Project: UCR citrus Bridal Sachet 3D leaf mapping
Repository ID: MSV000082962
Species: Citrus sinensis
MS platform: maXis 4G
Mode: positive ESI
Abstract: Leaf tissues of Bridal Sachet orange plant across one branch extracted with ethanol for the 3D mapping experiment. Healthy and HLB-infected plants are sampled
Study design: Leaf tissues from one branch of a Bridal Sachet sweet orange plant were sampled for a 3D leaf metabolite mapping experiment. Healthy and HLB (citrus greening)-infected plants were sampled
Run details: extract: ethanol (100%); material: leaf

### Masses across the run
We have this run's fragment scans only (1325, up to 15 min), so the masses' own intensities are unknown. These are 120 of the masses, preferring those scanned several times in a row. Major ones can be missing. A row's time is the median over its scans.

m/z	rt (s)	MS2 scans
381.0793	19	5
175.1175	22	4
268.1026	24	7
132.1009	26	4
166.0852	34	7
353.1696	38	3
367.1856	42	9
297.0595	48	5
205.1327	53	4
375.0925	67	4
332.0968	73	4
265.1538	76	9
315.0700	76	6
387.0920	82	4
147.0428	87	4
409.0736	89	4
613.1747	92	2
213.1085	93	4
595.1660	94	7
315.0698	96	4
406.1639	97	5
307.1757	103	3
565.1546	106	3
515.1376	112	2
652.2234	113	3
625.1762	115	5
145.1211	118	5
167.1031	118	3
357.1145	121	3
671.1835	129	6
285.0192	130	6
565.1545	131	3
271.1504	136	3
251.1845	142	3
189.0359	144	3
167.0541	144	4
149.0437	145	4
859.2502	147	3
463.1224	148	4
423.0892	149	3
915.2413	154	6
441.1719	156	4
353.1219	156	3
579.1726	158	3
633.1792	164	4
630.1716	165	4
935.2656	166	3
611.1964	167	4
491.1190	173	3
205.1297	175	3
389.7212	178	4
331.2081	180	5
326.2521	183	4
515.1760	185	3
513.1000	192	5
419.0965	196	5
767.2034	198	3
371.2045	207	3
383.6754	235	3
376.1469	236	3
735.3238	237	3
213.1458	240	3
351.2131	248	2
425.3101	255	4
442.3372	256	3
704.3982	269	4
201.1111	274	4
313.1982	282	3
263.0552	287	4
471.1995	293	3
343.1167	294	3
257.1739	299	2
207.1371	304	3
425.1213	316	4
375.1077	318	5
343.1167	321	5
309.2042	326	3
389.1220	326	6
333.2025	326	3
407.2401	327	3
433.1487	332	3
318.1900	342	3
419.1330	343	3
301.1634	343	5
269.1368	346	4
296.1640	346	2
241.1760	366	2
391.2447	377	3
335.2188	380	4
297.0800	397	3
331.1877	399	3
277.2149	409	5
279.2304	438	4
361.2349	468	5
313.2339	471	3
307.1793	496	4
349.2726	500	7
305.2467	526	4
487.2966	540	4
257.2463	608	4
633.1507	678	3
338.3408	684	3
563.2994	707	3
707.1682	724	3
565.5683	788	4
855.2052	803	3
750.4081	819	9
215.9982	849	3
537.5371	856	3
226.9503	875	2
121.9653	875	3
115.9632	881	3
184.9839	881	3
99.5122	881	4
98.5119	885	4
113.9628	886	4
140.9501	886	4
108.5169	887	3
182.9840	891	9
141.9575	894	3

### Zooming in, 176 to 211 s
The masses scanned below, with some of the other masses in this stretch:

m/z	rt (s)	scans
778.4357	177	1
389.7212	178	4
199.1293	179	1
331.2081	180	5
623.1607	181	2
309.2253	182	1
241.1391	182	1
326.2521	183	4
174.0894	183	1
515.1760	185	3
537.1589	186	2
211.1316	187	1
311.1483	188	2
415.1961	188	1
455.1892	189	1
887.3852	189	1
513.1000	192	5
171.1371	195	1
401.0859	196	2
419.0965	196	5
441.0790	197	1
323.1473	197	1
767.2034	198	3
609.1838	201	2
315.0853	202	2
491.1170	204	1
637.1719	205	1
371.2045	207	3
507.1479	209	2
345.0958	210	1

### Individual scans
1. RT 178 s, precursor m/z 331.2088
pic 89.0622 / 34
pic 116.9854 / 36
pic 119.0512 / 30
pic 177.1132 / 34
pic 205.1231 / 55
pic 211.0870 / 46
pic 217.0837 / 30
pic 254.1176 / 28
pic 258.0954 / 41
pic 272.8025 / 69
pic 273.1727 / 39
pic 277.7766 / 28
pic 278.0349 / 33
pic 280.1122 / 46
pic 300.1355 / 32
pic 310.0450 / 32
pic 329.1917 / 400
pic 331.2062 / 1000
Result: Best ion formula, uncertain: C15H32NaO6+. This ion alone may not settle the call.

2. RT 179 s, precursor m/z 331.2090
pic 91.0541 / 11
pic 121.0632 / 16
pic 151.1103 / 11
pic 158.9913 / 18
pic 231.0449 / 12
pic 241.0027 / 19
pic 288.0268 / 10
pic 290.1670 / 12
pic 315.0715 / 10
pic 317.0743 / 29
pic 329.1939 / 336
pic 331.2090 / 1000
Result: Best ion formula, uncertain: C15H32NaO6+. This ion alone may not settle the call.

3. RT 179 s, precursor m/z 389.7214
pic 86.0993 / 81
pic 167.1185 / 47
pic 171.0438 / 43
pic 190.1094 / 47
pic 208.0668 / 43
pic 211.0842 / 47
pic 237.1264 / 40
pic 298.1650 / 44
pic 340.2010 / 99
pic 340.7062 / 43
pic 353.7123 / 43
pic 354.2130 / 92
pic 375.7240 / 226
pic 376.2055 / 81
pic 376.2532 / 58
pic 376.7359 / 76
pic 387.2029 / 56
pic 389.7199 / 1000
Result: Not annotated.

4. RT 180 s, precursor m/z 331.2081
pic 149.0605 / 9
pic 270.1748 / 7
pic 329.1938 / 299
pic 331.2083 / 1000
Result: Best ion formula, uncertain: C15H32NaO6+. This ion alone may not settle the call.

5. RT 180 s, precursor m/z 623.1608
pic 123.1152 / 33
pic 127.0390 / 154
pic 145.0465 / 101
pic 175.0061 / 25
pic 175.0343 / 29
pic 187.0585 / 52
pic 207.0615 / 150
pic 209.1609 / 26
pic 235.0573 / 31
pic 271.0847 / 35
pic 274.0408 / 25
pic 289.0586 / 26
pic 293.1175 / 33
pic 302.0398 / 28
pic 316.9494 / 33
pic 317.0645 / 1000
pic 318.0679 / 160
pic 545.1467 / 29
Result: [M+H]+ of C28H30O16; a weak lead is COc1cc(-c2oc3cc(O)cc(O)c3c(=O)c2OC2OC(COC(=O)CC(C)(O)CC(=O)O)C(O)C(O)C2O)ccc1O or something close to it. Confidence 0.54.
Peak assignments: 127.0390 = C6H7O3+; 187.0585 = C8H11O5+; 317.0645 = C16H13O7+

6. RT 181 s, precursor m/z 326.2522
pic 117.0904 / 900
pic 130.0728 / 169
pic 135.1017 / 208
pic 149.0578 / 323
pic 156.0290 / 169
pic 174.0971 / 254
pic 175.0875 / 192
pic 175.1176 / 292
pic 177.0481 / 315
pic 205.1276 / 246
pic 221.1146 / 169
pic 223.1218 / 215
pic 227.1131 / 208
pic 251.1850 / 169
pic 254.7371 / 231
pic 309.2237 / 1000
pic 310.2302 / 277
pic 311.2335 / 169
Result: Ion formula C15H36NO6+; adduct and structure open. This scan alone may not settle the call. Some main peaks are unassigned, so the spectrum may be mixed.

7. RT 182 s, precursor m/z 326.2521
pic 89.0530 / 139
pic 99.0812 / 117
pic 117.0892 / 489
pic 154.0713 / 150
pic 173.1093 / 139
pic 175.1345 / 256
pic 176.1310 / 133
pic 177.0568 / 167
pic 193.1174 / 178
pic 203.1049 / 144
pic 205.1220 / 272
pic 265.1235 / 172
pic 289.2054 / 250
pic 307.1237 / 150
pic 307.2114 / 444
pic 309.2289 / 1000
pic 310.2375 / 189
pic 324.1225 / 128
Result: Ion formula C15H36NO6+; adduct and structure open. This scan alone may not settle the call. Some main peaks are unassigned, so the spectrum may be mixed.

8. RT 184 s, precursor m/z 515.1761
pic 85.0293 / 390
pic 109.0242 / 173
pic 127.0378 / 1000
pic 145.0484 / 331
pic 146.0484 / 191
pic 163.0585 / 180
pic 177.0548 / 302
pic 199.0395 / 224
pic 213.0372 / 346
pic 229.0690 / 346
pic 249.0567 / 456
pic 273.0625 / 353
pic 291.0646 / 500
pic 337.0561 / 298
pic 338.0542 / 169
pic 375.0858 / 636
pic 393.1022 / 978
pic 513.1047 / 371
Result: Best ion formula, uncertain: C23H31O13+. This scan alone may not settle the call.

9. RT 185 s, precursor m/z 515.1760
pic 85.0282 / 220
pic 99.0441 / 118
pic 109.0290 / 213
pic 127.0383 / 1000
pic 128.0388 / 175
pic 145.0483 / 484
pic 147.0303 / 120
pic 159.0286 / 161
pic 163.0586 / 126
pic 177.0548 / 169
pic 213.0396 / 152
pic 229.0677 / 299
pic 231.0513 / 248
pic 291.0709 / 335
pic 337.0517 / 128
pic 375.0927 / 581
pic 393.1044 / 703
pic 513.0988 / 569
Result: Likely formula C23H30O13 ([M+H]+, ion C23H31O13+). Confidence 0.74.
Peak assignments: 85.0282 = C4H5O2+; 99.0441 = C5H7O2+; 109.0290 = C6H5O2+; 127.0383 = C6H7O3+; 145.0483 = C6H9O4+; 159.0286 = C6H7O5+; 163.0586 = C6H11O5+; 177.0548 = C10H9O3+; 213.0396 = C9H9O6+; 291.0709 = C11H15O9+; 375.0927 = C15H19O11+

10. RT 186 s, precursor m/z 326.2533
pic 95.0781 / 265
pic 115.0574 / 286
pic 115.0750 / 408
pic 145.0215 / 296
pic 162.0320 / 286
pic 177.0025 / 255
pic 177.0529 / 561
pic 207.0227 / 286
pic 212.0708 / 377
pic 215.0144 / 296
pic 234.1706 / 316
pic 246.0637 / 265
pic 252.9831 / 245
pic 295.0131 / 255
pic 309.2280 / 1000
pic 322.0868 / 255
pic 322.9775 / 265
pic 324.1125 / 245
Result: Ion formula C15H36NO6+; adduct and structure open. This scan alone may not settle the call. Some main peaks are unassigned, so the spectrum may be mixed.

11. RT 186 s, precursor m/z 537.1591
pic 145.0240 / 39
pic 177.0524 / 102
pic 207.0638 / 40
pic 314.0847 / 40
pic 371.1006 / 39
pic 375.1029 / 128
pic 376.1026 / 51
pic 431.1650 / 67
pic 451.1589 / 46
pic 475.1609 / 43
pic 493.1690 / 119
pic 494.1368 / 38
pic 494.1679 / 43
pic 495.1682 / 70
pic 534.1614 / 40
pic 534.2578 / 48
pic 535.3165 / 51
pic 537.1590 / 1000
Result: Comes out with scan 9, and together they fit one molecule, C23H30O13, as [M+H]+ there and [M+Na]+ here. So this ion is probably C23H30NaO13+.

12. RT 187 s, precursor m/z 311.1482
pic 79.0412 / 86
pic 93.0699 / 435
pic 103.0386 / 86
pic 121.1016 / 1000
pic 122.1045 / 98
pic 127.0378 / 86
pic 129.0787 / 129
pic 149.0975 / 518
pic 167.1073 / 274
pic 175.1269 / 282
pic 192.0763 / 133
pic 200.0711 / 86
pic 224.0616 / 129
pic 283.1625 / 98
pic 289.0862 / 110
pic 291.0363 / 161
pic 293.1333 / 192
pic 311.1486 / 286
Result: Likely formula C16H22O6 ([M+H]+, ion C16H23O6+).

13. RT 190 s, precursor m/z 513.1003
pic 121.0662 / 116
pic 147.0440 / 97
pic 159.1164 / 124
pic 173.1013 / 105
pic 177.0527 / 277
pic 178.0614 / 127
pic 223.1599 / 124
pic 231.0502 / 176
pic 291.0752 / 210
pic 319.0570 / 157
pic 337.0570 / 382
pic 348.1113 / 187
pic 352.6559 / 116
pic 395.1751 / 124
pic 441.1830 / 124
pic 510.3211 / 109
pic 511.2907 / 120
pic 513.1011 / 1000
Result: Best ion formula, uncertain: C23H22NaO12+. This scan alone may not settle the call.

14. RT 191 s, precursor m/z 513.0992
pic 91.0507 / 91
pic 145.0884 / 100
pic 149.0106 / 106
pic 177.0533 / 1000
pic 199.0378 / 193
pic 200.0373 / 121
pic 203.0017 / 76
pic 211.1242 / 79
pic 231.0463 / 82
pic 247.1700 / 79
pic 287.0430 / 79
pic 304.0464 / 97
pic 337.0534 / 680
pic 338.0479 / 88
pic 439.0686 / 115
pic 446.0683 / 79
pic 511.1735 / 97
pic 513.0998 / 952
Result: Best ion formula, uncertain: C23H22NaO12+. This scan alone may not settle the call. Confidence 0.82.
Peak assignments: 177.0533 = C10H9O3+; 199.0378 = C12H7O3+; 231.0463 = C7H12NaO7+; 513.0998 = precursor

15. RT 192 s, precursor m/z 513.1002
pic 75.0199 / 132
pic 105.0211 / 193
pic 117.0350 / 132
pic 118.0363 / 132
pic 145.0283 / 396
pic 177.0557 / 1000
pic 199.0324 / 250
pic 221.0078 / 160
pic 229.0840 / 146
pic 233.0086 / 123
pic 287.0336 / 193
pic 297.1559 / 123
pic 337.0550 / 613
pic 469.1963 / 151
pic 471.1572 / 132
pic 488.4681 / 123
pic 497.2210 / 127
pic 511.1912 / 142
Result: Tentative formulas, best first: C17H23N4NaO11P+, score 0.08.

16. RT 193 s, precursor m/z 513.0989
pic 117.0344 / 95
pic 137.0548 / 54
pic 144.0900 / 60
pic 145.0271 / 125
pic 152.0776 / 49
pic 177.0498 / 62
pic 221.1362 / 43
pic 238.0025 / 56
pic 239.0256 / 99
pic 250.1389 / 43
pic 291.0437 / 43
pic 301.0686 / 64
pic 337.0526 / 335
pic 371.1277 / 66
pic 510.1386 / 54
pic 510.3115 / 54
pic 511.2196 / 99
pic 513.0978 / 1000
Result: Best ion formula, uncertain: C23H22NaO12+. This scan alone may not settle the call.

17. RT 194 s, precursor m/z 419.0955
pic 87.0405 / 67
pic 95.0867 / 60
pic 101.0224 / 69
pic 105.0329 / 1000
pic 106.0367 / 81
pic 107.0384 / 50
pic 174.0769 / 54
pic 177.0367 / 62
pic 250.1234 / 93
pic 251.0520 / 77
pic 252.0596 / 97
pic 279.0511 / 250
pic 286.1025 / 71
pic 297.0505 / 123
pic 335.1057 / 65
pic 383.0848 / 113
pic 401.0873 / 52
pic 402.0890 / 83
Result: Ion formula C20H19O10+; adduct and structure open. Confidence 0.94. Class: Organooxygen compounds. This scan alone may not settle the call.
Peak assignments: 101.0224 = C4H5O3+; 105.0329 = C7H5O+; 401.0873 = C20H17O9+ (H2O lost)

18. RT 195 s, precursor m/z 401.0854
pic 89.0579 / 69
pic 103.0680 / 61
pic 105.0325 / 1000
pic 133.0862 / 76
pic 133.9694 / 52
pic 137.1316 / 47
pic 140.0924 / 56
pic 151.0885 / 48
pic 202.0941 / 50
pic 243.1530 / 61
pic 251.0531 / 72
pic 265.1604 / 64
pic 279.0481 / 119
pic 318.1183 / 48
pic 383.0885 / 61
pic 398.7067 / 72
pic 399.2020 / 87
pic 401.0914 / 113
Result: Best ion formula, uncertain: C20H17O9+. This ion alone may not settle the call. Confidence 0.73.
Peak assignments: 105.0325 = C7H5O+; 251.0531 = C12H11O6+; 279.0481 = C13H11O7+

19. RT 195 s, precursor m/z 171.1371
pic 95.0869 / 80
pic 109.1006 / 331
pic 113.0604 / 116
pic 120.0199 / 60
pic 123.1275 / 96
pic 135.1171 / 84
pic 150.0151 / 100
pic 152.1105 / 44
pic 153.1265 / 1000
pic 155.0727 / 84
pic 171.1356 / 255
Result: Likely formula C10H18O2 ([M+H]+, ion C10H19O2+). This scan alone may not settle the call. Confidence 0.88.
Possible structures for C10H18O2 [M+H]+ (probability): 0.19 delta-Decalactone, CCCCCC1CCCC(=O)O1; 0.08 Citronellic acid, CC(C)=CCCC(C)CC(=O)O; 0.73 something else
Peak assignments: 109.1006 = C8H13+ (C2H6O2 lost); 135.1171 = C10H15+ (2 H2O lost); 153.1265 = C10H17O+ (H2O lost); 171.1356 = precursor

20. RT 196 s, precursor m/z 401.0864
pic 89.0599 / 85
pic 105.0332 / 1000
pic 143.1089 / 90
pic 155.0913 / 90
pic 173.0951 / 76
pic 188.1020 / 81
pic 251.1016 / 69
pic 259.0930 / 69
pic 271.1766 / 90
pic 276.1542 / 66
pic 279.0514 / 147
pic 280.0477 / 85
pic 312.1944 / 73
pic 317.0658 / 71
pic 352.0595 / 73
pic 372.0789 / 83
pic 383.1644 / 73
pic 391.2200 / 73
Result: Best ion formula, uncertain: C20H17O9+. This ion alone may not settle the call. Confidence 0.68.
Peak assignments: 89.0599 = C4H9O2+; 105.0332 = C7H5O+; 173.0951 = C12H13O+; 317.0658 = C16H13O7+ (C4H4O2 lost)

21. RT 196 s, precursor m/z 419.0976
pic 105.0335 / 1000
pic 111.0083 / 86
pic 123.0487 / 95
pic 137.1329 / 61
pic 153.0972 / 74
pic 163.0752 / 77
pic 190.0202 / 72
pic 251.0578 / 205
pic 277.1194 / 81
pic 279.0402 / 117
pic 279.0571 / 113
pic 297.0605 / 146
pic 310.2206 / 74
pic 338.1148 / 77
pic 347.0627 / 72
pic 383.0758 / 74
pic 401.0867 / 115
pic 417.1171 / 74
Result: Ion formula C20H19O10+; adduct and structure open. This scan alone may not settle the call. Confidence 0.94.
Peak assignments: 105.0335 = C7H5O+; 163.0752 = C10H11O2+; 297.0605 = C13H13O8+; 383.0758 = C20H15O8+ (2 H2O lost); 401.0867 = C20H17O9+ (H2O lost)

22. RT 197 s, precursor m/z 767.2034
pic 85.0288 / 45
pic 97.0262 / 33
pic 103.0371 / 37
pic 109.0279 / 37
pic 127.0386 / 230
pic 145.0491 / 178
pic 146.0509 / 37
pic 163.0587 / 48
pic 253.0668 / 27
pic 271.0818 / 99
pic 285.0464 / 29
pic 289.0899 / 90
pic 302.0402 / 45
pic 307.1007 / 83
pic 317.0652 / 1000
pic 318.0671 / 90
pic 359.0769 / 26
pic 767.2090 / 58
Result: Ion formula C34H39O20+; adduct and structure open. Confidence 0.98.
Peak assignments: 85.0288 = C4H5O2+; 127.0386 = C6H7O3+; 145.0491 = C6H9O4+; 163.0587 = C6H11O5+; 289.0899 = C12H17O8+; 307.1007 = C12H19O9+; 317.0652 = C16H13O7+; 767.2090 = precursor

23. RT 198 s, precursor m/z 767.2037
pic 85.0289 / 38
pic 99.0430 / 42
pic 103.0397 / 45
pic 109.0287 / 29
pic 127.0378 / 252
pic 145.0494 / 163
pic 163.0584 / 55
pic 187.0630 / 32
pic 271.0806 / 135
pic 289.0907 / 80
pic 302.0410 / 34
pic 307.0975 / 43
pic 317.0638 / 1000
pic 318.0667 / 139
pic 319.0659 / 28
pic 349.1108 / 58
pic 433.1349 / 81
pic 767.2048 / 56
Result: Likely formula C34H38O20 ([M+H]+, ion C34H39O20+). Confidence 0.87.
Possible structures for C34H38O20 [M+H]+ (probability): 0.11 COc1cc(-c2oc3cc(O)cc(O)c3c(=O)c2OC2OC(COC(=O)CC(C)(O)CC(=O)O)C(O)C(O)C2OC2OC(C)C(=O)C(O)C2O)ccc1O (in silico); 0.89 something else
Peak assignments: 99.0430 = C5H7O2+; 127.0378 = C6H7O3+; 145.0494 = C6H9O4+; 271.0806 = C12H15O7+; 289.0907 = C12H17O8+; 317.0638 = C16H13O7+; 349.1108 = C14H21O10+; 433.1349 = C18H25O12+; 767.2048 = precursor

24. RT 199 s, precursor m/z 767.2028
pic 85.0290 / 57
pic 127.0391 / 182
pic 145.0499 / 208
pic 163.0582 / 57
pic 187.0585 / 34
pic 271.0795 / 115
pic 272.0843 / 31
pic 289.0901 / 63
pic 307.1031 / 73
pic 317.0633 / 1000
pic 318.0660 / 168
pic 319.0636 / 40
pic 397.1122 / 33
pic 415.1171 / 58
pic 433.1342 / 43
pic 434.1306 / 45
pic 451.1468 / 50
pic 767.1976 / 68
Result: Likely formula C34H38O20 ([M+H]+, ion C34H39O20+). Confidence 0.85.
Possible structures for C34H38O20 [M+H]+ (probability): 0.11 COc1cc(-c2oc3cc(O)cc(O)c3c(=O)c2OC2OC(COC(=O)CC(C)(O)CC(=O)O)C(O)C(O)C2OC2OC(C)C(=O)C(O)C2O)ccc1O (in silico); 0.89 something else
Peak assignments: 85.0290 = C4H5O2+; 127.0391 = C6H7O3+; 145.0499 = C6H9O4+; 271.0795 = C12H15O7+; 289.0901 = C12H17O8+; 317.0633 = C16H13O7+; 415.1171 = C25H19O6+; 433.1342 = C18H25O12+; 767.1976 = precursor

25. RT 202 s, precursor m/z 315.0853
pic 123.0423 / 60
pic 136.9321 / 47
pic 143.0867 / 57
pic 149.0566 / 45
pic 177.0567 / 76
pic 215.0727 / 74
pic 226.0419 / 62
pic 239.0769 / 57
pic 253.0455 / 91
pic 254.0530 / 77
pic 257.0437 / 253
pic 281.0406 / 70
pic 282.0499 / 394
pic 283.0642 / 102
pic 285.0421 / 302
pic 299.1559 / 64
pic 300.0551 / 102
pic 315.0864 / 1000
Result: Ion formula C17H15O6+; adduct and structure open.

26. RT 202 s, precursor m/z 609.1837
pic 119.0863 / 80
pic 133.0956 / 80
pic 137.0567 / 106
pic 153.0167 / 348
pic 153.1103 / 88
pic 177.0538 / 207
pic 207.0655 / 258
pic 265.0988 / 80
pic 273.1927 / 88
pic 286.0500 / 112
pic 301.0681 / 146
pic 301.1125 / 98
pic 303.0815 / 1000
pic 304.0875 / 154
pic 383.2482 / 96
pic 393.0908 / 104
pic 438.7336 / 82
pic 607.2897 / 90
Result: Best ion formula, uncertain: C28H33O15+. This scan alone may not settle the call.

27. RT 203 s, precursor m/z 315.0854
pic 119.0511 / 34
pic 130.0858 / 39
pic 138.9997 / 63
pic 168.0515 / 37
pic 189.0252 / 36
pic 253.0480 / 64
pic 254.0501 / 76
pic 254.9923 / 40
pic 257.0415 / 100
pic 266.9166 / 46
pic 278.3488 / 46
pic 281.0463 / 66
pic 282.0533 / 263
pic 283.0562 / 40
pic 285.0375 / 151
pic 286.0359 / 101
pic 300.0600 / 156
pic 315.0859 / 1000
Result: Likely formula C17H14O6 ([M+H]+, ion C17H15O6+).

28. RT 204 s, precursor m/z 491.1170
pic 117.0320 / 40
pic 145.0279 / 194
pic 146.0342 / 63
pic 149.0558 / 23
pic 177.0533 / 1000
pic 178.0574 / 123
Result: Best ion formula, uncertain: C23H23O12+. This scan alone may not settle the call. Confidence 0.78.
Peak assignments: 145.0279 = C9H5O2+; 177.0533 = C10H9O3+

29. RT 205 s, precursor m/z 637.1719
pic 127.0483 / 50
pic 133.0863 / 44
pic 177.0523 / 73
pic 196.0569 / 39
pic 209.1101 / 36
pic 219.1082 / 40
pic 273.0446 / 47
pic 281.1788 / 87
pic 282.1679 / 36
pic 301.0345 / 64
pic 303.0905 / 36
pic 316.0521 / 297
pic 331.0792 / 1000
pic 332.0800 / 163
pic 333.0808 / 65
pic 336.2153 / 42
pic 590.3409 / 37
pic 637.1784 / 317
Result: Best ion formula, uncertain: C29H33O16+. This scan alone may not settle the call. Confidence 0.77.
Peak assignments: 133.0863 = C6H13O3+; 273.0446 = C7H13O11+; 301.0345 = C15H9O7+; 331.0792 = C17H15O7+; 637.1784 = precursor

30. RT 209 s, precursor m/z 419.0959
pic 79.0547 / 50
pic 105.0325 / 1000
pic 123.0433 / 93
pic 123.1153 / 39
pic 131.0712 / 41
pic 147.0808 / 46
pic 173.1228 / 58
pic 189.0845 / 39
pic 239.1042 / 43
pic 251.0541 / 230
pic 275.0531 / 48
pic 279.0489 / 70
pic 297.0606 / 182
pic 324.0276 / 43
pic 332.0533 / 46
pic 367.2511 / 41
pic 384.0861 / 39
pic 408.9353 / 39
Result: Ion formula C20H19O10+; adduct and structure open. Confidence 0.99.
Peak assignments: 79.0547 = C6H7+; 105.0325 = C7H5O+; 123.0433 = C7H7O2+; 147.0808 = C10H11O+; 251.0541 = C12H11O6+; 275.0531 = C14H11O6+; 279.0489 = C13H11O7+; 297.0606 = C13H13O8+

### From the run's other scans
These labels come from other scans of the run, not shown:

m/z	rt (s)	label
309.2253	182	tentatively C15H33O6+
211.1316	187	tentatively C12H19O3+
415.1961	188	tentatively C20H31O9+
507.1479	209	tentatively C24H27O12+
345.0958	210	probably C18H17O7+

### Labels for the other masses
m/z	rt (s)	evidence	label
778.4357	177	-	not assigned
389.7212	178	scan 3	not assigned
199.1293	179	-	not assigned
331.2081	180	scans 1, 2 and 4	tentatively C15H32NaO6+
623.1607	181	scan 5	tentatively COc1cc(-c2oc3cc(O)cc(O)c3c(=O)c2OC2OC(COC(=O)CC(C)(O)CC(=O)O)C(O)C(O)C2O)ccc1O or an isomer, C28H30O16 [M+H]+
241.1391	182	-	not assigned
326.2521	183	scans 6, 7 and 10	probably C15H36NO6+ (the spectrum may be mixed)
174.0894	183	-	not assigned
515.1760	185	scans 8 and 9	probably C23H30O13 [M+H]+
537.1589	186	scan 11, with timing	probably [M+Na]+ of the molecule that gives 515.1760 (C23H30O13)
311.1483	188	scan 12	probably C16H22O6 [M+H]+
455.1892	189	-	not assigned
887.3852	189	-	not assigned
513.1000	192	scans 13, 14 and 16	tentatively C23H22NaO12+
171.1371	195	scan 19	probably C10H18O2 [M+H]+
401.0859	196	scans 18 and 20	tentatively C20H17O9+
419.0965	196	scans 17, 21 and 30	probably C20H19O10+
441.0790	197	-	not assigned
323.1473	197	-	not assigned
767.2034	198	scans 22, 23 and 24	probably C34H38O20 [M+H]+
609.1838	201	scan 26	tentatively C28H33O15+
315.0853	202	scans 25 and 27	probably C17H14O6 [M+H]+
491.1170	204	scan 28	tentatively C23H23O12+
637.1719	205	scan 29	tentatively C29H33O16+
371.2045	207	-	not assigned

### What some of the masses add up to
- At 185 s, 2 masses probably come from one molecule, C23H30O13: 515.1760 [M+H]+ and 537.1589 [M+Na]+.